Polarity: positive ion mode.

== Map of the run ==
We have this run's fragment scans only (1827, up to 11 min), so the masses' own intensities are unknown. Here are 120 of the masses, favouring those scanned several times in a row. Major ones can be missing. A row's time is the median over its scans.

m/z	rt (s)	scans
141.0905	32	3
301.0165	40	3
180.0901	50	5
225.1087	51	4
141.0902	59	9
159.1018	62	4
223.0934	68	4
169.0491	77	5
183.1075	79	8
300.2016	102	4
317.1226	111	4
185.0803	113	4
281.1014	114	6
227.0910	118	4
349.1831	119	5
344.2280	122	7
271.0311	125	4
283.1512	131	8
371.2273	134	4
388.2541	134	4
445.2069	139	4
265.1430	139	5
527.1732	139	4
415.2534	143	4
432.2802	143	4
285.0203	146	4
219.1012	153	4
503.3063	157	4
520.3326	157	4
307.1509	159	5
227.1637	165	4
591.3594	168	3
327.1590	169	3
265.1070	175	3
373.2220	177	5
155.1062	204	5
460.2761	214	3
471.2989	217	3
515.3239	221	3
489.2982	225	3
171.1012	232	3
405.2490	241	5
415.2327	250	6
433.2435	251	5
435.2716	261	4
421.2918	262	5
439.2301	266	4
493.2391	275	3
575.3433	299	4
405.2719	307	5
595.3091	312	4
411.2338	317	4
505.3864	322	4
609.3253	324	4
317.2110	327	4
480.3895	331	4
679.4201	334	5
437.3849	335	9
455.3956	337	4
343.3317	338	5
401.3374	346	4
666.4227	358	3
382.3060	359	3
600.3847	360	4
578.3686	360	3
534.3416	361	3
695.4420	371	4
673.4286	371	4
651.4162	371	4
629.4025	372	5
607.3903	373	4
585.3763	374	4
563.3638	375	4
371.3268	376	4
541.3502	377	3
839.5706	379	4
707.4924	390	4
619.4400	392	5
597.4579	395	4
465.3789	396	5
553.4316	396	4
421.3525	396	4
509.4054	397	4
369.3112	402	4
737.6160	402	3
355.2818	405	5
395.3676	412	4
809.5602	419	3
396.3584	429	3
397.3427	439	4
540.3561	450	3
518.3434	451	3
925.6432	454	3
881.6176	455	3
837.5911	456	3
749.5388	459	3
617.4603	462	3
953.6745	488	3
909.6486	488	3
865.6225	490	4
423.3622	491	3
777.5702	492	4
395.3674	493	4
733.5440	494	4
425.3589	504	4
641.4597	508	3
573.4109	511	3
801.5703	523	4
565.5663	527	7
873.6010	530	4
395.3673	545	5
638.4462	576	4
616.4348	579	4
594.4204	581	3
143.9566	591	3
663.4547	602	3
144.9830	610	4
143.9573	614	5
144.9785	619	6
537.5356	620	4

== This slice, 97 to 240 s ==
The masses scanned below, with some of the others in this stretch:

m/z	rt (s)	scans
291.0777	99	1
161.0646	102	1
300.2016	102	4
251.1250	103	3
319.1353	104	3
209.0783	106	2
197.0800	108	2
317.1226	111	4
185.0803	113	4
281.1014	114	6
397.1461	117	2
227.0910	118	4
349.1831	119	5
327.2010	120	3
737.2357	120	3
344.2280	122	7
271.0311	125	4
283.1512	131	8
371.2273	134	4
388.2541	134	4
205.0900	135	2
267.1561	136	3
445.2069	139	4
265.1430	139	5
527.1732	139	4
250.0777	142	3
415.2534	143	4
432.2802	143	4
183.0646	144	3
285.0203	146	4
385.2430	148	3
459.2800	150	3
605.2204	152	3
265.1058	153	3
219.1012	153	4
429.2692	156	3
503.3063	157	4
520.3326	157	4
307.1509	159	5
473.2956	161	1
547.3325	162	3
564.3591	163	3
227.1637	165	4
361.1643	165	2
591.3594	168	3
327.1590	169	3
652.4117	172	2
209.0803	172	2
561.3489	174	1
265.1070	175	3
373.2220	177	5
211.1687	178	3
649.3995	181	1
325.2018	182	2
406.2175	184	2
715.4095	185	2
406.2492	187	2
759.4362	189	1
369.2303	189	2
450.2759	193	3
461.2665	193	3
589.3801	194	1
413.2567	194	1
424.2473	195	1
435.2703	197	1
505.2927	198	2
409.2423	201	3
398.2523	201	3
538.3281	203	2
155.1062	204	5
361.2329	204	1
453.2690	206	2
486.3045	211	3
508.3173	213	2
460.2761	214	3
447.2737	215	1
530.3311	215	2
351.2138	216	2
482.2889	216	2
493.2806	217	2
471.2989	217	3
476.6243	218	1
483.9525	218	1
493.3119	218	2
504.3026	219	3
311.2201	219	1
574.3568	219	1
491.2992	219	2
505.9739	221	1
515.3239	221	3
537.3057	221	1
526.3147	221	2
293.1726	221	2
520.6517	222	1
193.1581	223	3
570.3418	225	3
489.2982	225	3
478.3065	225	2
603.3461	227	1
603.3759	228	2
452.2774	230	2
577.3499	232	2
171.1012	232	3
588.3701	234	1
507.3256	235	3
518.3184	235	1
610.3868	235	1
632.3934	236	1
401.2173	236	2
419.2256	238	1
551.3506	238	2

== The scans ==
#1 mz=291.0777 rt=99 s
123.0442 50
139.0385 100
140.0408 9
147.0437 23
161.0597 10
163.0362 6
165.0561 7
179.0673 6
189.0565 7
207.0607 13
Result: Small ions: 139.0385 C7H7O3+, 123.0442 C7H7O2+.

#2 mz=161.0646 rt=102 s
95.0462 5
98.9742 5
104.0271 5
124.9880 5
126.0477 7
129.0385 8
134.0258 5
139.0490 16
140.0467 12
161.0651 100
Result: Mass differences fit CH4O to 129.0385.

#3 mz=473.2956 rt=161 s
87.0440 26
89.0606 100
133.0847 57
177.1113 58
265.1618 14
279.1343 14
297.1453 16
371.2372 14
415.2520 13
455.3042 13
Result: Ion C21H45O11+, likely [M+H]+ of C21H44O11; structure open.

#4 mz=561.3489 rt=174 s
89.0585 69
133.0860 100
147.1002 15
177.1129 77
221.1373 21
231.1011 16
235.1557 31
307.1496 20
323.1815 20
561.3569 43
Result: Tentative composition C25H53O13+. This scan alone may not settle the call. (p = 0.72).
Candidates for C25H52O13 [M+H]+, with the chance of each: 0.25 COCCOCCOCCOCCOCCOCCOCCOCCOCCOCCOCCOCCO | 0.03 OCCOCCOCCOCCOCCOCCCOCCOCCOCCOCCOCCOCCO (in silico) | 0.72 something else
Peaks: 89.0585: C4H9O2+ | 133.0860: C6H13O3+ | 147.1002: C7H15O3+ | 221.1373: C10H21O5+ | 231.1011: C14H15O3+

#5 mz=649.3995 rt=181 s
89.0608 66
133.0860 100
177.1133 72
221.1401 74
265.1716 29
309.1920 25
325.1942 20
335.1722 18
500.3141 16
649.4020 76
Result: Tentative composition C29H61O15+. This ion alone may not settle the call.

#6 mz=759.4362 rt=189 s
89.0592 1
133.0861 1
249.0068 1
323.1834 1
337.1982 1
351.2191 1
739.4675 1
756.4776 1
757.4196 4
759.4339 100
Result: Small ions: 133.0861 C6H13O3+, 89.0592 C4H9O2+. Commonly read as 133.0861 (polyethylene glycol unit), 89.0592 (polyethylene glycol unit), though other structures fit.

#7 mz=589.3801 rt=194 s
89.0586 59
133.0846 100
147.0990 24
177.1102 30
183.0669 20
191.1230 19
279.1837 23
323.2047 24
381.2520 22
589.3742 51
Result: Tentative composition C27H57O13+. This ion alone may not settle the call.

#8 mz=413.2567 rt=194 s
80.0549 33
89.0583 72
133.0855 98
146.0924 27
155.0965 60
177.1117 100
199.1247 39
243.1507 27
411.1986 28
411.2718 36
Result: Small ions: 133.0855 C6H13O3+. Commonly read as 133.0855 (polyethylene glycol unit), though other structures fit.

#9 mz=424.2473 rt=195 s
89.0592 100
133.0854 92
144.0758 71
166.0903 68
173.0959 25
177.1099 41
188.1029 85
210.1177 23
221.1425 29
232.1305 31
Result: Small ions: 144.0758 C5H10N3O2+, 133.0854 C6H13O3+, 89.0592 C4H9O2+. Commonly read as 133.0854 (polyethylene glycol unit), 89.0592 (polyethylene glycol unit), though other structures fit. Tentative formulas, best first: C18H38N3O6S+ 0.08.

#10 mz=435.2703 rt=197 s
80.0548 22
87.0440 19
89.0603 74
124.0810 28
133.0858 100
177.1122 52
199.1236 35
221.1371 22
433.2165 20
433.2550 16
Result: Small ions: 133.0858 C6H13O3+, 87.0440 C4H7O2+. Commonly read as 133.0858 (polyethylene glycol unit), though other structures fit.

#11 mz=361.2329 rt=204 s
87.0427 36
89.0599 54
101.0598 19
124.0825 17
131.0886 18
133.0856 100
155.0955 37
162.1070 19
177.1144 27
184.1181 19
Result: Tentative composition C17H33N2O6+.

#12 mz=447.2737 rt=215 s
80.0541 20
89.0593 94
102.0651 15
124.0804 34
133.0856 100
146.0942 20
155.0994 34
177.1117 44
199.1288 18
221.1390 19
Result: Tentative composition C26H39O6+. This scan alone may not settle the call. (p = 0.84)

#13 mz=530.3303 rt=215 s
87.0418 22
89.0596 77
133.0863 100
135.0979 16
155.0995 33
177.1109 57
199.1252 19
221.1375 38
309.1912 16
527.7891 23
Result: Tentative composition C27H48NO9+. This scan alone may not settle the call. (p = 0.81).
Peaks: 89.0596: C4H9O2+ | 133.0863: C6H13O3+ | 221.1375: C10H21O5+ | 309.1912: C14H29O7+

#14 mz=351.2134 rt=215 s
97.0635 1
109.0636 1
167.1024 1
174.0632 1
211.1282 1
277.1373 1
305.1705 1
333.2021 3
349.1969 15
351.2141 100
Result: Ion C18H32NaO5+, likely [M+Na]+ of C18H32O5; structure open.

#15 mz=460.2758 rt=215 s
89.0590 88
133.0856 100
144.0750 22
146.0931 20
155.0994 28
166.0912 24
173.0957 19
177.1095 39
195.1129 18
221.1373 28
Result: Small ions: 133.0856 C6H13O3+, 89.0590 C4H9O2+. Commonly read as 133.0856 (polyethylene glycol unit), 89.0590 (polyethylene glycol unit), though other structures fit.

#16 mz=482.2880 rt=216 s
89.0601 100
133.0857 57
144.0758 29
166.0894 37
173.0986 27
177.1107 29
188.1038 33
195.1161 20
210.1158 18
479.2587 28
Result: Tentative composition C29H40NO5+. (p = 0.56).
Peaks: 195.1161: C15H15+

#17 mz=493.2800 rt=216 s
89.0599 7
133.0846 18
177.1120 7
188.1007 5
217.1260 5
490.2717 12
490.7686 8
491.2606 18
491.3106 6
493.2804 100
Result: Tentative composition C27H41O8+.

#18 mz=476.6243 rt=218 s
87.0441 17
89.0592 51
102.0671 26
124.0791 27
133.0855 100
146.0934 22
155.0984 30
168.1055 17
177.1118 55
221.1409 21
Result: Small ions: 133.0855 C6H13O3+, 89.0592 C4H9O2+, 87.0441 C4H7O2+. Commonly read as 133.0855 (polyethylene glycol unit), 89.0592 (polyethylene glycol unit), though other structures fit.

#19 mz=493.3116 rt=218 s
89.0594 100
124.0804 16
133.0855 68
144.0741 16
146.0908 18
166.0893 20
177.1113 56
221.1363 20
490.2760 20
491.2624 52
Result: Small ions: 133.0855 C6H13O3+, 89.0594 C4H9O2+. Commonly read as 133.0855 (polyethylene glycol unit), 89.0594 (polyethylene glycol unit), though other structures fit.

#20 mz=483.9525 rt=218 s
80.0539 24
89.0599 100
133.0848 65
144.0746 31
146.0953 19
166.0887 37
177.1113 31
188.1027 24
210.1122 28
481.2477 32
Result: Small ions: 146.0953 C10H12N+, 89.0599 C4H9O2+. Commonly read as 89.0599 (polyethylene glycol unit), though other structures fit.

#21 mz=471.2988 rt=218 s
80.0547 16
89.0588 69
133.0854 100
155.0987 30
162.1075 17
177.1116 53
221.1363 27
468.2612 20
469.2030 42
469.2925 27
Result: Small ions: 133.0854 C6H13O3+, 89.0588 C4H9O2+. Commonly read as 133.0854 (polyethylene glycol unit), 89.0588 (polyethylene glycol unit), though other structures fit.

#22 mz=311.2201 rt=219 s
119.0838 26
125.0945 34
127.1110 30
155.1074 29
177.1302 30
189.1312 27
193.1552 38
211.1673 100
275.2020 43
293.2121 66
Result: Composition C18H31O4+; not identified further. This scan alone may not settle the call. Some main peaks are unassigned, so the spectrum may be mixed.

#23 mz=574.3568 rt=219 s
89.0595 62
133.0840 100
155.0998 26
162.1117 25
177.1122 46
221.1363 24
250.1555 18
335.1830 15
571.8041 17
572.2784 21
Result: Tentative composition C29H52NO10+. This scan alone may not settle the call.

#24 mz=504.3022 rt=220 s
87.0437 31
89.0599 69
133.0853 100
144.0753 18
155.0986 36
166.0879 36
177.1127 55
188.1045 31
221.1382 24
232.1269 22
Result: Tentative composition C21H46NO12+. This scan alone may not settle the call. (p = 0.89).
Peaks: 87.0437: C4H7O2+ | 89.0599: C4H9O2+ | 133.0853: C6H13O3+ | 221.1382: C10H21O5+

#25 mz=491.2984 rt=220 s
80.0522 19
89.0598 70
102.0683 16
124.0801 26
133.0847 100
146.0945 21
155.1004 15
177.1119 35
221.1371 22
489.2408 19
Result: Tentative composition C28H43O7+. This scan alone may not settle the call. (p = 0.78)

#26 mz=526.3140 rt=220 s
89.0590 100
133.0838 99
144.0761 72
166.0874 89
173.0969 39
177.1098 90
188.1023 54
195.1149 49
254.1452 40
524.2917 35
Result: Small ions: 144.0761 C5H10N3O2+, 89.0590 C4H9O2+. Commonly read as 89.0590 (polyethylene glycol unit), though other structures fit.

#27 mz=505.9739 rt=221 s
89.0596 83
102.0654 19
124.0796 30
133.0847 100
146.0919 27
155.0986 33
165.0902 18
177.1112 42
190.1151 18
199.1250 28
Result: Small ions: 146.0919 C5H12N3O2+, 102.0654 C3H8N3O+, 89.0596 C4H9O2+. Commonly read as 89.0596 (polyethylene glycol unit), though other structures fit.

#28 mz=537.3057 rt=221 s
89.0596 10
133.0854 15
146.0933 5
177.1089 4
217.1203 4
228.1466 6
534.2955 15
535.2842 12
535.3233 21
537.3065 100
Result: Small ions: 133.0854 C6H13O3+, 89.0596 C4H9O2+. Commonly read as 133.0854 (polyethylene glycol unit), 89.0596 (polyethylene glycol unit), though other structures fit.

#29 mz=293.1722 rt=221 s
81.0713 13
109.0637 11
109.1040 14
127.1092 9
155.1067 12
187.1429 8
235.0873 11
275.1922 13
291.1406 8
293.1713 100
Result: Tentative composition C15H26NaO4+. This scan alone may not settle the call.

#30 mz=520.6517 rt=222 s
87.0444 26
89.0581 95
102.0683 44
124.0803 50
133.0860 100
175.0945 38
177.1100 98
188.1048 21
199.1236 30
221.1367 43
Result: Small ions: 133.0860 C6H13O3+, 87.0444 C4H7O2+. Commonly read as 133.0860 (polyethylene glycol unit), though other structures fit.

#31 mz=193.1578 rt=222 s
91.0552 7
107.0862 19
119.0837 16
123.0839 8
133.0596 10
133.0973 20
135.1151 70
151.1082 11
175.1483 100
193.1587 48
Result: Composition C13H21O+; not identified further. This scan alone may not settle the call.

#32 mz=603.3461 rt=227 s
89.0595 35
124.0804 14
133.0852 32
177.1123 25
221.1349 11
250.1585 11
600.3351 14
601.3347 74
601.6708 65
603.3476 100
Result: Small ions: 89.0595 C4H9O2+. Commonly read as 89.0595 (polyethylene glycol unit), though other structures fit.

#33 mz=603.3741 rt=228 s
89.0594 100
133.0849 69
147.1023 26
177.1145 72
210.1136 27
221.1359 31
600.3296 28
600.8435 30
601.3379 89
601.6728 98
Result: Tentative composition C31H55O11+.

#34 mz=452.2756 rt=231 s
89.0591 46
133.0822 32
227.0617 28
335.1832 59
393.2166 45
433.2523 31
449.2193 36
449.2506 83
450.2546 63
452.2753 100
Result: Small ions: 89.0591 C4H9O2+. Commonly read as 89.0591 (polyethylene glycol unit), though other structures fit.

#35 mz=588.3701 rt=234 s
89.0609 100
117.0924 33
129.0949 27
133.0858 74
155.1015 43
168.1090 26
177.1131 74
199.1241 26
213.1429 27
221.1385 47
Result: Small ions: 133.0858 C6H13O3+. Commonly read as 133.0858 (polyethylene glycol unit), though other structures fit.

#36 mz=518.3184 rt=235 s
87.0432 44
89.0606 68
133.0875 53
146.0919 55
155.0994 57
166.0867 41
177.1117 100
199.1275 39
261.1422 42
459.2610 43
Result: Small ions: 146.0919 C5H12N3O2+, 87.0432 C4H7O2+.

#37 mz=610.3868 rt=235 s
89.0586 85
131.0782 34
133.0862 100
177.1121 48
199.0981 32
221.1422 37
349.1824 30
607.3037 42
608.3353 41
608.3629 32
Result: Small ions: 133.0862 C6H13O3+. Commonly read as 133.0862 (polyethylene glycol unit), though other structures fit.

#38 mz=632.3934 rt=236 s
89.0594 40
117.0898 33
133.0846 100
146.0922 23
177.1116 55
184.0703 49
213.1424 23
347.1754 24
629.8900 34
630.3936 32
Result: Small ions: 89.0594 C4H9O2+. Commonly read as 89.0594 (polyethylene glycol unit), though other structures fit.

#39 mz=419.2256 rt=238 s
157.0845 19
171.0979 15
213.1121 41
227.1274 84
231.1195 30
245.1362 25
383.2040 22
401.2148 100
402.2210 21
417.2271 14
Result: Tentative composition C20H35O9+.
Peaks: 157.0845: C8H13O3+ | 213.1121: C11H17O4+ | 227.1274: C12H19O4+ | 383.2040: C20H31O7+ loss of 2 H2O | 401.2148: C20H33O8+ loss of H2O

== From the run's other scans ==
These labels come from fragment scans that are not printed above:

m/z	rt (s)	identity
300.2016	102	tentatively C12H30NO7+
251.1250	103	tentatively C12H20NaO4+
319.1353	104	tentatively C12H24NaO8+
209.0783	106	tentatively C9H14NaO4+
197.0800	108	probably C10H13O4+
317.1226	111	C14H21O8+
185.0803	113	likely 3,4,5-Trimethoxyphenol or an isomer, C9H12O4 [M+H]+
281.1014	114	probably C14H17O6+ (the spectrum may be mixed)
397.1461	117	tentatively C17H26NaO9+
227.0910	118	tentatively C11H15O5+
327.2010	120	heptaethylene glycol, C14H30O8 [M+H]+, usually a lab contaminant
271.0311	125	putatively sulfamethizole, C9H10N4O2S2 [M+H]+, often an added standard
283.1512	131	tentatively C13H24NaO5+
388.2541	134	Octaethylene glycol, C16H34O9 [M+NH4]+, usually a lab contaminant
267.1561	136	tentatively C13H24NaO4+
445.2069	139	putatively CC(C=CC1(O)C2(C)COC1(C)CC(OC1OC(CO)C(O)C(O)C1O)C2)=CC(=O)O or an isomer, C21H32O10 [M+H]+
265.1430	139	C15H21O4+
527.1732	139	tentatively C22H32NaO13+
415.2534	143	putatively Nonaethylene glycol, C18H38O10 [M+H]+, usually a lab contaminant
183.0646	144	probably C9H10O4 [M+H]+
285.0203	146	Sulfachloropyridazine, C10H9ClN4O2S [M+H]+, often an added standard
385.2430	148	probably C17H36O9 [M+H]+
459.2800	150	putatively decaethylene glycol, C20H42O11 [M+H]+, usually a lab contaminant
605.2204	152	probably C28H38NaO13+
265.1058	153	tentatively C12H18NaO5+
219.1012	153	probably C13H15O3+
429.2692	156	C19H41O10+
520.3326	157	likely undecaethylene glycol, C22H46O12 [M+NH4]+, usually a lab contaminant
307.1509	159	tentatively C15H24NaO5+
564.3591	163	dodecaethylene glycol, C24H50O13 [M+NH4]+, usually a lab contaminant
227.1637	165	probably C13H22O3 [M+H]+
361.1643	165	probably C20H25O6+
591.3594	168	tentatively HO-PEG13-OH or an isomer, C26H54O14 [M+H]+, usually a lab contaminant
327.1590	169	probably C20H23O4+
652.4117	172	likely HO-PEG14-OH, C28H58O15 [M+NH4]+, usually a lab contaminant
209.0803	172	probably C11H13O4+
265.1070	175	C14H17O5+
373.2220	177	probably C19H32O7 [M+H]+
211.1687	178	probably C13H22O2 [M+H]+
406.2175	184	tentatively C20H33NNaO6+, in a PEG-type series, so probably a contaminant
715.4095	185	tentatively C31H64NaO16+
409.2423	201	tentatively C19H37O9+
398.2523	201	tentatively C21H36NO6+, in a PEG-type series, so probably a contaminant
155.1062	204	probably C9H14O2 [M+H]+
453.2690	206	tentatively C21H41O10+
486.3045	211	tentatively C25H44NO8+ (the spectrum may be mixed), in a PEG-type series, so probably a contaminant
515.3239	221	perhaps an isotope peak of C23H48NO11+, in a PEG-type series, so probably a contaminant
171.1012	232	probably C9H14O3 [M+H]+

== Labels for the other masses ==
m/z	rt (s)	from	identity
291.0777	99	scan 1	unknown
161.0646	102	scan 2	unknown
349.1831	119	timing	probably [M+Na]+ of the molecule that gives 327.2010 (heptaethylene glycol), usually a lab contaminant
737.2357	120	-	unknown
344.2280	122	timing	probably [M+NH4]+ of the molecule that gives 327.2010 (heptaethylene glycol), usually a lab contaminant
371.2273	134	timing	probably [M+H]+ of the molecule that gives 388.2541 (Octaethylene glycol), usually a lab contaminant
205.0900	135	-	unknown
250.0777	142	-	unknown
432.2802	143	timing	probably [M+NH4]+ of the molecule that gives 415.2534 (putatively Nonaethylene glycol), usually a lab contaminant
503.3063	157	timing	probably [M+H]+ of the molecule that gives 520.3326 (likely undecaethylene glycol), usually a lab contaminant
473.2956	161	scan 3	probably C21H44O11 [M+H]+
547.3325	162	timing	probably [M+H]+ of the molecule that gives 564.3591 (dodecaethylene glycol), usually a lab contaminant
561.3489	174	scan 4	tentatively C25H53O13+
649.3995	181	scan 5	tentatively C29H61O15+
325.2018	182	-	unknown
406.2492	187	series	probably a PEG-type polymer or detergent, one of a series 44.026 Da apart in neutral mass
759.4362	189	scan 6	unknown
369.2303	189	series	probably a PEG-type polymer or detergent, one of a series 44.026 Da apart in neutral mass
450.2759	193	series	probably a PEG-type polymer or detergent, one of a series 44.026 Da apart in neutral mass
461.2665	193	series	probably a PEG-type polymer or detergent, one of a series 44.026 Da apart in neutral mass
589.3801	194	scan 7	tentatively C27H57O13+
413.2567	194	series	probably a PEG-type polymer or detergent, one of a series 44.026 Da apart in neutral mass
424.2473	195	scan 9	unknown
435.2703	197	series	probably a PEG-type polymer or detergent, one of a series 44.026 Da apart in neutral mass
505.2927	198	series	probably a PEG-type polymer or detergent, one of a series 44.026 Da apart in neutral mass
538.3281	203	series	probably a PEG-type polymer or detergent, one of a series 44.026 Da apart in neutral mass
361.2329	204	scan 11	tentatively C17H33N2O6+
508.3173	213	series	probably a PEG-type polymer or detergent, one of a series 44.026 Da apart in neutral mass
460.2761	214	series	probably a PEG-type polymer or detergent, one of a series 44.026 Da apart in neutral mass
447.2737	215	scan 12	tentatively C26H39O6+, in a PEG-type series, so probably a contaminant
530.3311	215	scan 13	tentatively C27H48NO9+, in a PEG-type series, so probably a contaminant
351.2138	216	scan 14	probably C18H32O5 [M+Na]+
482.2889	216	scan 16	tentatively C29H40NO5+, in a PEG-type series, so probably a contaminant
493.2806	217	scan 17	tentatively C27H41O8+
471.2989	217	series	probably a PEG-type polymer or detergent, one of a series 44.026 Da apart in neutral mass
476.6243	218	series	probably a PEG-type polymer or detergent, one of a series 44.026 Da apart in neutral mass
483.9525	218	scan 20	unknown
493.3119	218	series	probably a PEG-type polymer or detergent, one of a series 44.026 Da apart in neutral mass
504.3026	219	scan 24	tentatively C21H46NO12+, in a PEG-type series, so probably a contaminant
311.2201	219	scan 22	probably C18H31O4+ (the spectrum may be mixed)
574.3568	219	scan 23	tentatively C29H52NO10+, in a PEG-type series, so probably a contaminant
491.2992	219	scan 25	tentatively C28H43O7+, in a PEG-type series, so probably a contaminant
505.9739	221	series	probably a PEG-type polymer or detergent, one of a series 44.026 Da apart in neutral mass
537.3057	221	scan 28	unknown
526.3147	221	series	probably a PEG-type polymer or detergent, one of a series 44.026 Da apart in neutral mass
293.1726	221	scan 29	tentatively C15H26NaO4+
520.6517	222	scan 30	unknown
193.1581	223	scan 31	probably C13H21O+
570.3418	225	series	probably a PEG-type polymer or detergent, one of a series 44.026 Da apart in neutral mass
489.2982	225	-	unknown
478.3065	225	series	probably a PEG-type polymer or detergent, one of a series 44.026 Da apart in neutral mass
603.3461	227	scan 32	unknown
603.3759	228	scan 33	tentatively C31H55O11+, in a PEG-type series, so probably a contaminant
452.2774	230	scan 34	unknown
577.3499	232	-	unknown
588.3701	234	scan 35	unknown
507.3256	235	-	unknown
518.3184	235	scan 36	unknown
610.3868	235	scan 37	unknown
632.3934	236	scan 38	unknown
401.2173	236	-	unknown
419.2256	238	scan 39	tentatively C20H35O9+
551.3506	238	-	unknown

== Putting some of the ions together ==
- At 120 s, 3 masses probably come from one molecule, heptaethylene glycol (C14H30O8), usually a lab contaminant: 327.2010 [M+H]+, 349.1831 [M+Na]+ and 344.2280 [M+NH4]+.
- At 134 s, 2 masses probably come from one molecule, Octaethylene glycol (C16H34O9), usually a lab contaminant: 388.2541 [M+NH4]+ and 371.2273 [M+H]+.
- At 143 s, 2 masses probably come from one molecule, putatively Nonaethylene glycol (C18H38O10), usually a lab contaminant: 415.2534 [M+H]+ and 432.2802 [M+NH4]+.
- At 157 s, 2 masses probably come from one molecule, likely undecaethylene glycol (C22H46O12), usually a lab contaminant: 520.3326 [M+NH4]+ and 503.3063 [M+H]+.
- At 163 s, 2 masses probably come from one molecule, dodecaethylene glycol (C24H50O13), usually a lab contaminant: 564.3591 [M+NH4]+ and 547.3325 [M+H]+.